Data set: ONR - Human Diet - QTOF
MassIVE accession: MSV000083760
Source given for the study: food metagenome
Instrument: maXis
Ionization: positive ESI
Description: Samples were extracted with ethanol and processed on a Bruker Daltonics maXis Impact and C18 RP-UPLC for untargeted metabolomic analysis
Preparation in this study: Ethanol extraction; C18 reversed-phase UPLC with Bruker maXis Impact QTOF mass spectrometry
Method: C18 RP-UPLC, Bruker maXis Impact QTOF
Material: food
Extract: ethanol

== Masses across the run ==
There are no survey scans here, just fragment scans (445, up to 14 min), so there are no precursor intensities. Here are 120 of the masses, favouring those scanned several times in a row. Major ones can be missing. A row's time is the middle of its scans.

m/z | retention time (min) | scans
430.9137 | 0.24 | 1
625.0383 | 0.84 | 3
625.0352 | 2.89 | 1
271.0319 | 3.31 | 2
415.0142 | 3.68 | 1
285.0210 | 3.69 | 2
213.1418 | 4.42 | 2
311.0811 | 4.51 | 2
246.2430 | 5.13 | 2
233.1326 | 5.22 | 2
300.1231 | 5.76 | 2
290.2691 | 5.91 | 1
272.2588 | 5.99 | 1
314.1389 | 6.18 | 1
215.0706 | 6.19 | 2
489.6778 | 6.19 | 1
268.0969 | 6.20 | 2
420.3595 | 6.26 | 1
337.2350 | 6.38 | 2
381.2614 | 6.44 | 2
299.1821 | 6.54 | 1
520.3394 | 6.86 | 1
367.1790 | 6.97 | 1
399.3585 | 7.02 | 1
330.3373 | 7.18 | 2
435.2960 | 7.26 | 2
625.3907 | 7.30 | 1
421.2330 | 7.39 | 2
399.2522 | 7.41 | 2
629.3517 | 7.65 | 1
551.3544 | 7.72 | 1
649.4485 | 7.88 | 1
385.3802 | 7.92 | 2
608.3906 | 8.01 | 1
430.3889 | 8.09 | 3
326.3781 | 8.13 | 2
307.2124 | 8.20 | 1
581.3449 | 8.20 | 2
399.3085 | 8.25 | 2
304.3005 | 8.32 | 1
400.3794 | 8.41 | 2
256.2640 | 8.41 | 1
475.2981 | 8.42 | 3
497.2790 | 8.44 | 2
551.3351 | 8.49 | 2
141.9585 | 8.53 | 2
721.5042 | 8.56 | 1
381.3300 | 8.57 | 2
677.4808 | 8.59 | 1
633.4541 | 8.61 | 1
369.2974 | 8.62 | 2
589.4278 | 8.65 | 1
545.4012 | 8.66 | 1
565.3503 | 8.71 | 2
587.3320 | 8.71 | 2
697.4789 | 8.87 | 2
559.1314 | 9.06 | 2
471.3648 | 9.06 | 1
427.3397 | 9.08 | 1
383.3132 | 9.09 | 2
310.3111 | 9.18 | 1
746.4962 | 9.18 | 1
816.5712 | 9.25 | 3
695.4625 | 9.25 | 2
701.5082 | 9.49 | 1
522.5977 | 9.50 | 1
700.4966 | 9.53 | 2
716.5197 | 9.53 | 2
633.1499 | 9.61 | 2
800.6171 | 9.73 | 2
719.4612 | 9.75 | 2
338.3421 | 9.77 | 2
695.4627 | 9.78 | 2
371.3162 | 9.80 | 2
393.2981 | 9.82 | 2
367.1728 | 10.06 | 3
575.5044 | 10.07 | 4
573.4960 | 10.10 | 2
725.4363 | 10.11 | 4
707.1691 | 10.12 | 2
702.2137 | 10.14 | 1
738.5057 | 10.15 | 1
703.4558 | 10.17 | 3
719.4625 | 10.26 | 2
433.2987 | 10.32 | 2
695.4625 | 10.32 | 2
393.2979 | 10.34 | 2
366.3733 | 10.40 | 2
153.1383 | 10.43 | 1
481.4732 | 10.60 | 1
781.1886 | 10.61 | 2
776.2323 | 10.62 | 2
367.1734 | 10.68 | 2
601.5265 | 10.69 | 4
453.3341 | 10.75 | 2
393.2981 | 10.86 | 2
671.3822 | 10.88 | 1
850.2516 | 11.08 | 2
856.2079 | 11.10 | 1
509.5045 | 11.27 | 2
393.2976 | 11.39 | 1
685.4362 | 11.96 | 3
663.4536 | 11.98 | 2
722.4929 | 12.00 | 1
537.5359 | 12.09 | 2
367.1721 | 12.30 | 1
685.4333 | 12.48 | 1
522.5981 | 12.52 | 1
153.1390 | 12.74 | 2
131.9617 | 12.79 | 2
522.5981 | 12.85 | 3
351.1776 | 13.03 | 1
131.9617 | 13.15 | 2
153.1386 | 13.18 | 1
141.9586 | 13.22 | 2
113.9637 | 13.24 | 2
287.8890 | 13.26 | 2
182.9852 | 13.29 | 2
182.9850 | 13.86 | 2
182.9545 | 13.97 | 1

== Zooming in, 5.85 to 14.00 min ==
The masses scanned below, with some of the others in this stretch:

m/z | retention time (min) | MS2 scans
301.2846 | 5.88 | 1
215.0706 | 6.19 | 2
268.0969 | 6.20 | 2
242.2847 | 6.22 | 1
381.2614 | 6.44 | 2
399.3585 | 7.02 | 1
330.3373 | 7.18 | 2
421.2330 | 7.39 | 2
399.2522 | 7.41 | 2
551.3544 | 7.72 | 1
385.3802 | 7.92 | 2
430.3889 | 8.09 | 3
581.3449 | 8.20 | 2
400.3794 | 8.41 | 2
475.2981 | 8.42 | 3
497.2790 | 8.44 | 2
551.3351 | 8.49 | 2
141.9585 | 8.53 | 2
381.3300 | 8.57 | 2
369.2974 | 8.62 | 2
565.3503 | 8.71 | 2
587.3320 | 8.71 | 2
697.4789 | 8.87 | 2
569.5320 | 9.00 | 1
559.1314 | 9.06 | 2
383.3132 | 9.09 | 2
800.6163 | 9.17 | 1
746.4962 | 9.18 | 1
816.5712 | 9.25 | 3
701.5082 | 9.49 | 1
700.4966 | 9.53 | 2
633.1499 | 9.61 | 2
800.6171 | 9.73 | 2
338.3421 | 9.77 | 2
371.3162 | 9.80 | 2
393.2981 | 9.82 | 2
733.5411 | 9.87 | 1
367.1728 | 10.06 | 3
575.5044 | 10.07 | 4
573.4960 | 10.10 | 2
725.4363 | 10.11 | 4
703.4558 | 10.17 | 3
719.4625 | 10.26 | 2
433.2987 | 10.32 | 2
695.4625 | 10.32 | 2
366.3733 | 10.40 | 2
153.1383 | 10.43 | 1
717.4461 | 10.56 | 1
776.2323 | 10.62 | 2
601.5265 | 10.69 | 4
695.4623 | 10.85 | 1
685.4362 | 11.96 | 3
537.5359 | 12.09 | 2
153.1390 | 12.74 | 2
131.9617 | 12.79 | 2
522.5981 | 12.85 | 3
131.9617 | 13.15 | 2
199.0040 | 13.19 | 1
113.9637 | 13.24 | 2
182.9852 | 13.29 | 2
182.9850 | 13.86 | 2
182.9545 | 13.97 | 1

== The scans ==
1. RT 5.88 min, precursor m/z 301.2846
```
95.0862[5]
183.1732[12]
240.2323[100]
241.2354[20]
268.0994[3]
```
[M+H]+ of C17H36N2O2; probably lauramidopropyl dimethylamine oxide, CCCCCCCCCCCC(=O)NCCC[N+](C)(C)[O-] or a near isomer. Confidence 0.76. Class: Fatty Acyls.
Fragment ions: 95.0862 C7H11+; 240.2323 C15H30NO+ loss of C2H7NO

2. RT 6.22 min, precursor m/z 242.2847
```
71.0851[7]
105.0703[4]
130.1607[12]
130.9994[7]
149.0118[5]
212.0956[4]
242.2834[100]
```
The ion is C16H36N+.

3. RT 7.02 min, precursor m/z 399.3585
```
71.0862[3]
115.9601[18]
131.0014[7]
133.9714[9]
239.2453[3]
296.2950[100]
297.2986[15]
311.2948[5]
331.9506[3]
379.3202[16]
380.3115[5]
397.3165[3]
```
Tentative formulas, best first: C23H47N2O3+ 0.39. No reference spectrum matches.

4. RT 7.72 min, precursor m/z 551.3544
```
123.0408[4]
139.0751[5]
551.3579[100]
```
C29H52NaO8+; most likely C29H52O8 as [M+Na]+. No structure assigned. This scan alone may not settle the call. Confidence 0.75.
Possible structures for C29H52O8 [M+Na]+ (probability): CCCCCCC(C)(C)c1ccc(OCCOCCOCCOCCOCCOCCOCCO)cc1, p=0.34; not listed, p=0.66
Fragment ions: 123.0408 C5H8NaO2+; 139.0751 C8H11O2+; 551.3579 C29H52NaO8+ precursor

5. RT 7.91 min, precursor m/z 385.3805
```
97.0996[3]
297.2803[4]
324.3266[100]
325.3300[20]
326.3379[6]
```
C23H49N2O2+; most likely C23H48N2O2 as [M+H]+. No structure assigned. Confidence 0.72.
Possible structures for C23H48N2O2 [M+H]+ (probability): N,N-dimethyl-3-(octadecanoylamino)propan-1-amine oxide, CCCCCCCCCCCCCCCCCC(=O)NCCC[N+](C)(C)[O-], p=0.49; not listed, p=0.51
Fragment ions: 324.3266 C21H42NO+ loss of C2H7NO

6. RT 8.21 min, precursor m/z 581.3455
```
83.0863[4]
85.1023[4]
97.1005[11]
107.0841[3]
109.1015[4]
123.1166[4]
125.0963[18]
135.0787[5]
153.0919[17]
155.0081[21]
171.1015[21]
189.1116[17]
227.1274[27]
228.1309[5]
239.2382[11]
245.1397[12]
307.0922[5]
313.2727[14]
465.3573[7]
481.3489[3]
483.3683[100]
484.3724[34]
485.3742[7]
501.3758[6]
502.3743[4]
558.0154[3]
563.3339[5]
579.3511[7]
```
Tentatively the lipid PA 25:1;O2 (C28H53O10P, [M+H]+). Another ion of the same compound would help confirm this. Confidence 0.55.
Fragment ions: 83.0863 C6H11+; 97.1005 C7H13+; 123.1166 C9H15+; 125.0963 C8H13O+; 153.0919 C9H13O2+; 171.1015 C9H15O3+; 189.1116 C9H17O4+; 227.1274 C12H19O4+; 313.2727 C19H37O3+; 483.3683 C28H51O6+ loss of H3PO4; 563.3339 C28H52O9P+ loss of H2O

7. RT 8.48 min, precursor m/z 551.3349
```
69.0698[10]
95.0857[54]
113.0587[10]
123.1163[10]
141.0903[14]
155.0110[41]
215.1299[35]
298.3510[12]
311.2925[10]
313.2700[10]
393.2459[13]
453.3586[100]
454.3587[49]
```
Tentatively the lipid PA 24:1;O (C27H51O9P, [M+H]+). Confidence 0.72.
Fragment ions: 69.0698 C5H9+; 95.0857 C7H11+; 123.1163 C9H15+; 141.0903 C8H13O2+; 155.0110 C3H8O5P+; 453.3586 C27H49O5+ loss of H3PO4

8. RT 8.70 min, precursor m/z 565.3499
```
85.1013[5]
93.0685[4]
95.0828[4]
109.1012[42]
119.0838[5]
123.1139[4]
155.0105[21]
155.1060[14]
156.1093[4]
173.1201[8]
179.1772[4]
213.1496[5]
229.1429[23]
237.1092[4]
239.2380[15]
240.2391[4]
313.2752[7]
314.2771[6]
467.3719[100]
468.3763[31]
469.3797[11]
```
Likely the lipid PA 25:1;O (C28H53O9P, [M+H]+). Confidence 0.77.
Fragment ions: 85.1013 C6H13+; 109.1012 C8H13+; 155.0105 C3H8O5P+; 155.1060 C9H15O2+; 229.1429 C12H21O4+; 467.3719 C28H51O5+ loss of H3PO4

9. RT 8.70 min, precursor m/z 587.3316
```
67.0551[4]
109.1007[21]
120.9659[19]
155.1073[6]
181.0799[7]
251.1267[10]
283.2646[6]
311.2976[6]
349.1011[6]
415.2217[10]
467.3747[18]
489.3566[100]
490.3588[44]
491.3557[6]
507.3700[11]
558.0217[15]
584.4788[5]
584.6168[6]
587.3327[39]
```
Comes out with scan 8, and together they fit one molecule, C28H53O9P, as [M+H]+ there and [M+Na]+ here. Likely the lipid PA 25:1;O (C28H53O9P, [M+Na]+). Confidence 0.71.
Fragment ions: 67.0551 C5H7+; 109.1007 C8H13+; 155.1073 C9H15O2+; 251.1267 C14H19O4+; 349.1011 C12H23NaO8P+; 415.2217 C19H37NaO6P+; 489.3566 C28H50NaO5+ loss of H3PO4; 587.3327 C28H53NaO9P+ precursor

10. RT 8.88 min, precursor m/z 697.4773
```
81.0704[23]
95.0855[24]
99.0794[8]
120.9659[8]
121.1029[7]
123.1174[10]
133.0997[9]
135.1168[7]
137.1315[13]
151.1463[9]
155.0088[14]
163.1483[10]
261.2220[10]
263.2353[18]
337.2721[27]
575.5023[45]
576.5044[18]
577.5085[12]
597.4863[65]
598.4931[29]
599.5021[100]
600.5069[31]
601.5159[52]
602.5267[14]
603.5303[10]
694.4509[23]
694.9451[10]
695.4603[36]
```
Tentatively the lipid PA 36:4 (C39H69O8P, [M+H]+). Confidence 0.58.
Fragment ions: 81.0704 C6H9+; 95.0855 C7H11+; 99.0794 C6H11O+; 123.1174 C9H15+; 135.1168 C10H15+; 137.1315 C10H17+; 163.1483 C12H19+; 261.2220 C18H29O+; 575.5023 C37H67O4+; 597.4863 C39H65O4+; 598.4931 C39H66O4+•; 599.5021 C39H67O4+ loss of H3PO4; 602.5267 C39H70O4+•

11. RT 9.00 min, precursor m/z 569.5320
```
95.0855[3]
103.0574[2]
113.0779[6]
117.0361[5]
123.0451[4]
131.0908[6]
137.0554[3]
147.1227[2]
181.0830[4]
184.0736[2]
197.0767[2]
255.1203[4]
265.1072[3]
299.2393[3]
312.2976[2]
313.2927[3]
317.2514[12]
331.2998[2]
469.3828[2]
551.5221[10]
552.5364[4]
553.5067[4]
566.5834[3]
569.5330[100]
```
Mass differences fit H2O to 551.5221. No formula scored well. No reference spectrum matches.

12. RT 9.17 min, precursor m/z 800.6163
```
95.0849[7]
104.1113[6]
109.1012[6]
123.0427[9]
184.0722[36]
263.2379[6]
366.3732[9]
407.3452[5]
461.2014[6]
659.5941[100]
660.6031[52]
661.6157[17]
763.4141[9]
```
The ion is C45H87NO8P+. Confidence 1.00. Class: Glycerophospholipids.
Fragment ions: 95.0849 C7H11+; 109.1012 C8H13+; 263.2379 C18H31O+; 366.3732 C24H48NO+; 660.6031 C39H83NO4P+; 661.6157 C43H81O4+

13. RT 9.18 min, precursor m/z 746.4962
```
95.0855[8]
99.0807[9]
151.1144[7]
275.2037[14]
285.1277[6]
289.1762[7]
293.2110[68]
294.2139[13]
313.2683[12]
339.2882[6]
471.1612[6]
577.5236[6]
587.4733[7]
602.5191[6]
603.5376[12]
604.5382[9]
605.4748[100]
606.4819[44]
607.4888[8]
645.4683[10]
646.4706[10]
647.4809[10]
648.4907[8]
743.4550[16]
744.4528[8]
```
Ion formula probably C39H73NO10P+. This scan alone may not settle the call.

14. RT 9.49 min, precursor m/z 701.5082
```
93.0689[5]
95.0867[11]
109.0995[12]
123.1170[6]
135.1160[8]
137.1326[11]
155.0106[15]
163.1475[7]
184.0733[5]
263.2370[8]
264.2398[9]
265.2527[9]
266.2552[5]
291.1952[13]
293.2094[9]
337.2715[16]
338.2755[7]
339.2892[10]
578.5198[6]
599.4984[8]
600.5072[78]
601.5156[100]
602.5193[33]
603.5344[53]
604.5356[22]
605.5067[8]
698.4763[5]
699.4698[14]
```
No formula scored well. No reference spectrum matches.

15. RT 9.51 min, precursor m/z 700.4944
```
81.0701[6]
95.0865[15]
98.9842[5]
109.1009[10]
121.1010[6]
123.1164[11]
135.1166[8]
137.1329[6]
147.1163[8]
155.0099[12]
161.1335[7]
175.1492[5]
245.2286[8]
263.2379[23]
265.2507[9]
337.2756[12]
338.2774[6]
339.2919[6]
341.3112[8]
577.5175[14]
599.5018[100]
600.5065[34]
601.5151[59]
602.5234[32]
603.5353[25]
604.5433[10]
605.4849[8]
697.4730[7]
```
No formula scored well. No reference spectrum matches.

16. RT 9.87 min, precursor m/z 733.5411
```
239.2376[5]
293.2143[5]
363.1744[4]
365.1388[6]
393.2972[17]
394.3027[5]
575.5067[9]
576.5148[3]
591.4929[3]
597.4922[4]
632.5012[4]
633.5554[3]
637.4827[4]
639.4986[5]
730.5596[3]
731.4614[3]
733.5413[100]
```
Tentative formulas, best first: C39H79N2O6P2+ 0.12. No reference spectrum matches.

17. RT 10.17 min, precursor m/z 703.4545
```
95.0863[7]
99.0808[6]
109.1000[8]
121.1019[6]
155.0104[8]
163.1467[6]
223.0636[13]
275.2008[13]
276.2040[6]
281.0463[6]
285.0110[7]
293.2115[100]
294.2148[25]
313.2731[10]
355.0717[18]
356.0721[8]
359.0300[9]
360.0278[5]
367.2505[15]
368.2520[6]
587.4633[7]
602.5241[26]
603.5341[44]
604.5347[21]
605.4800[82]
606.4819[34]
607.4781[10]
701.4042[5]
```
The ion is C37H68O10P+. Another ion of the same compound would help confirm this.

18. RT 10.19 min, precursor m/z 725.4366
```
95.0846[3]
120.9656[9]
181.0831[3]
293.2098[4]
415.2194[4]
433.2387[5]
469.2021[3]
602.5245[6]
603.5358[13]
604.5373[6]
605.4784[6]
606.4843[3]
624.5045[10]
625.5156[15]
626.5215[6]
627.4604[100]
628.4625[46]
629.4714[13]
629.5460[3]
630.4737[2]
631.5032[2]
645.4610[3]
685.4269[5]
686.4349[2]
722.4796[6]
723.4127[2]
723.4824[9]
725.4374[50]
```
Likely the lipid PA 34:3;O2 (C37H67O10P, [M+Na]+). Confidence 0.76.
Fragment ions: 627.4604 C37H64NaO6+ loss of H3PO4; 725.4374 C37H67NaO10P+ precursor

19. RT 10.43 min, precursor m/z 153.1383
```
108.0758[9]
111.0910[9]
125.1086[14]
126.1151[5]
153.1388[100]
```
Ion formula probably C9H17N2+.

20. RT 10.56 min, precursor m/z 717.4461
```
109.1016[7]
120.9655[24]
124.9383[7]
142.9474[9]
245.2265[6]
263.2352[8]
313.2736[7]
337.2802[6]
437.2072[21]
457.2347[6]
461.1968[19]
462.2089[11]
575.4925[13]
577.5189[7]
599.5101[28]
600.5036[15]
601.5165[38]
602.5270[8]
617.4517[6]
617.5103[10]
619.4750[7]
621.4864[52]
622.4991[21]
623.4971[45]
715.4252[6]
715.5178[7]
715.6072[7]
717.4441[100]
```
No formula scored well. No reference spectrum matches.

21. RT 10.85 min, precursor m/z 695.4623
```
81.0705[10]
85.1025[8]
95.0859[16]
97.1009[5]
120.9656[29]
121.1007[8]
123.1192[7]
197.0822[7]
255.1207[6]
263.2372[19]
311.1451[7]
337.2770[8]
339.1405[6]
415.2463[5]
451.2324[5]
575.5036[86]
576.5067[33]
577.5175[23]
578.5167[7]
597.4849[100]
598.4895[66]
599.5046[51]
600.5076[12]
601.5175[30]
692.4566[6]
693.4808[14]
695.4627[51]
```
C37H69NaO8P+; most likely C37H69O8P as [M+Na]+. No structure assigned.

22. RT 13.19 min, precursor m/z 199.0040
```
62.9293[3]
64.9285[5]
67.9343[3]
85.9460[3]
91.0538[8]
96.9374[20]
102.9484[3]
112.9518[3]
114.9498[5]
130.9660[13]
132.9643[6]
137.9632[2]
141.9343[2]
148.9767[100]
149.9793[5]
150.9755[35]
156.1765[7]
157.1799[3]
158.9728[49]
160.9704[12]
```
Reads as inorganic or metal-containing ion. Confidence 0.80.

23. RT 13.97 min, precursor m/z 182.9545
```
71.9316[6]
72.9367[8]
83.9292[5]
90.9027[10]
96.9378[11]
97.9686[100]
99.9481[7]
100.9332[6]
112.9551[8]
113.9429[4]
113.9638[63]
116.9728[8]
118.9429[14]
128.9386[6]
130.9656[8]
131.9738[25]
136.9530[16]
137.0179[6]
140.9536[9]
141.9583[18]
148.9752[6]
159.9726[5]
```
Reads as inorganic or metal-containing ion. Confidence 0.80.

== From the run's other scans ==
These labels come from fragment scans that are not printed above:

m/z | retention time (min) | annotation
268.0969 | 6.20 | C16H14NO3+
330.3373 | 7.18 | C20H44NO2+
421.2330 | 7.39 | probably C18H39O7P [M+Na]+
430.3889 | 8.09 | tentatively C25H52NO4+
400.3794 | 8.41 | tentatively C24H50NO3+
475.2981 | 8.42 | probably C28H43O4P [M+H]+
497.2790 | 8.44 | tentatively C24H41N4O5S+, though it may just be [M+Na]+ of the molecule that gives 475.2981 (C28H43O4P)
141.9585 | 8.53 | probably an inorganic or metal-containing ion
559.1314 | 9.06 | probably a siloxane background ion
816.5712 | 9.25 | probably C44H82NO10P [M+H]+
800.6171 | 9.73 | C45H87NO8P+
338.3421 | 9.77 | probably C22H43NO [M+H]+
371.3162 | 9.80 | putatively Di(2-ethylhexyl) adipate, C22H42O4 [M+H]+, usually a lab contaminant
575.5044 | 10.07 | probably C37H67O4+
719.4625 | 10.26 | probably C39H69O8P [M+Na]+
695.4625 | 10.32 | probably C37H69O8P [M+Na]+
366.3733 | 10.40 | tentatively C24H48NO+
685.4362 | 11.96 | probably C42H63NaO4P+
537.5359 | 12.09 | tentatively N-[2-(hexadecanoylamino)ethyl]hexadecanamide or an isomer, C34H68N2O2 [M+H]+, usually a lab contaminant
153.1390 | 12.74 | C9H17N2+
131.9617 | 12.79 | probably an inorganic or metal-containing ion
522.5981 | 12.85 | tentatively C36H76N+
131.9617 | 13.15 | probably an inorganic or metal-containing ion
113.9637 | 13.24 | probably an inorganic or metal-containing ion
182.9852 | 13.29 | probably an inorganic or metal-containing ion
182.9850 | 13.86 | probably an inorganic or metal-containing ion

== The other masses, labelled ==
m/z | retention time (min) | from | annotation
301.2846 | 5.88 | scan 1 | likely lauramidopropyl dimethylamine oxide or an isomer, C17H36N2O2 [M+H]+, usually a lab contaminant
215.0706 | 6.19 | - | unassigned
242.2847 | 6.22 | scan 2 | probably C16H36N+
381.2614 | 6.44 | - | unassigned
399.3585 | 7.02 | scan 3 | unassigned
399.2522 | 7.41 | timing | probably [M+H]+ of the molecule that gives 421.2330 (C18H39O7P)
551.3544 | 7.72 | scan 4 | probably C29H52O8 [M+Na]+
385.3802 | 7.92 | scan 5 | probably C23H48N2O2 [M+H]+
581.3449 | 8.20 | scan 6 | tentatively PA 25:1;O2, C28H53O10P [M+H]+
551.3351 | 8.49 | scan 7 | tentatively PA 24:1;O, C27H51O9P [M+H]+
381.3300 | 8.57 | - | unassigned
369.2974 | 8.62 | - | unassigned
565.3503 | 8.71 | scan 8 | likely PA 25:1;O, C28H53O9P [M+H]+
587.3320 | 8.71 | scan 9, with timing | probably [M+Na]+ of the molecule that gives 565.3503 (likely PA 25:1;O)
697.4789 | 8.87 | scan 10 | tentatively PA 36:4, C39H69O8P [M+H]+
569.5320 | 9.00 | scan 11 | unassigned
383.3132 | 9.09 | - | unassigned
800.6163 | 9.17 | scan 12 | C45H87NO8P+
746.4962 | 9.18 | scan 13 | tentatively C39H73NO10P+
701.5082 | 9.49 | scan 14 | unassigned
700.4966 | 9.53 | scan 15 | unassigned
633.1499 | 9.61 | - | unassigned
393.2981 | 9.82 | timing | probably [M+Na]+ of the molecule that gives 371.3162 (putatively Di(2-ethylhexyl) adipate), usually a lab contaminant
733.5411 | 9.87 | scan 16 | unassigned
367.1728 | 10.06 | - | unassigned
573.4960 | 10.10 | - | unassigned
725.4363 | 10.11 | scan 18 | likely PA 34:3;O2, C37H67O10P [M+Na]+
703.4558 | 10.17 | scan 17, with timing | probably [M+H]+ of the molecule that gives 725.4363 (likely PA 34:3;O2)
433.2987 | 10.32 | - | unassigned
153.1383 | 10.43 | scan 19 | tentatively C9H17N2+
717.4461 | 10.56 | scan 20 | unassigned
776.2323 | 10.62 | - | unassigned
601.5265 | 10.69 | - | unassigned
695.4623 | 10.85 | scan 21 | probably C37H69O8P [M+Na]+
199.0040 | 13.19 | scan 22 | probably an inorganic or metal-containing ion
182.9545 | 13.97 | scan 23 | probably an inorganic or metal-containing ion

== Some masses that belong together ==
- At 7.39 min, 2 masses probably come from one molecule, C18H39O7P: 421.2330 [M+Na]+ and 399.2522 [M+H]+.
- At 8.71 min, 2 masses probably come from one molecule, likely PA 25:1;O (C28H53O9P): 565.3503 [M+H]+ and 587.3320 [M+Na]+.
- At 9.80 min, 2 masses probably come from one molecule, putatively Di(2-ethylhexyl) adipate (C22H42O4), usually a lab contaminant: 371.3162 [M+H]+ and 393.2981 [M+Na]+.
- At 10.11 min, 2 masses probably come from one molecule, likely PA 34:3;O2 (C37H67O10P): 725.4363 [M+Na]+ and 703.4558 [M+H]+.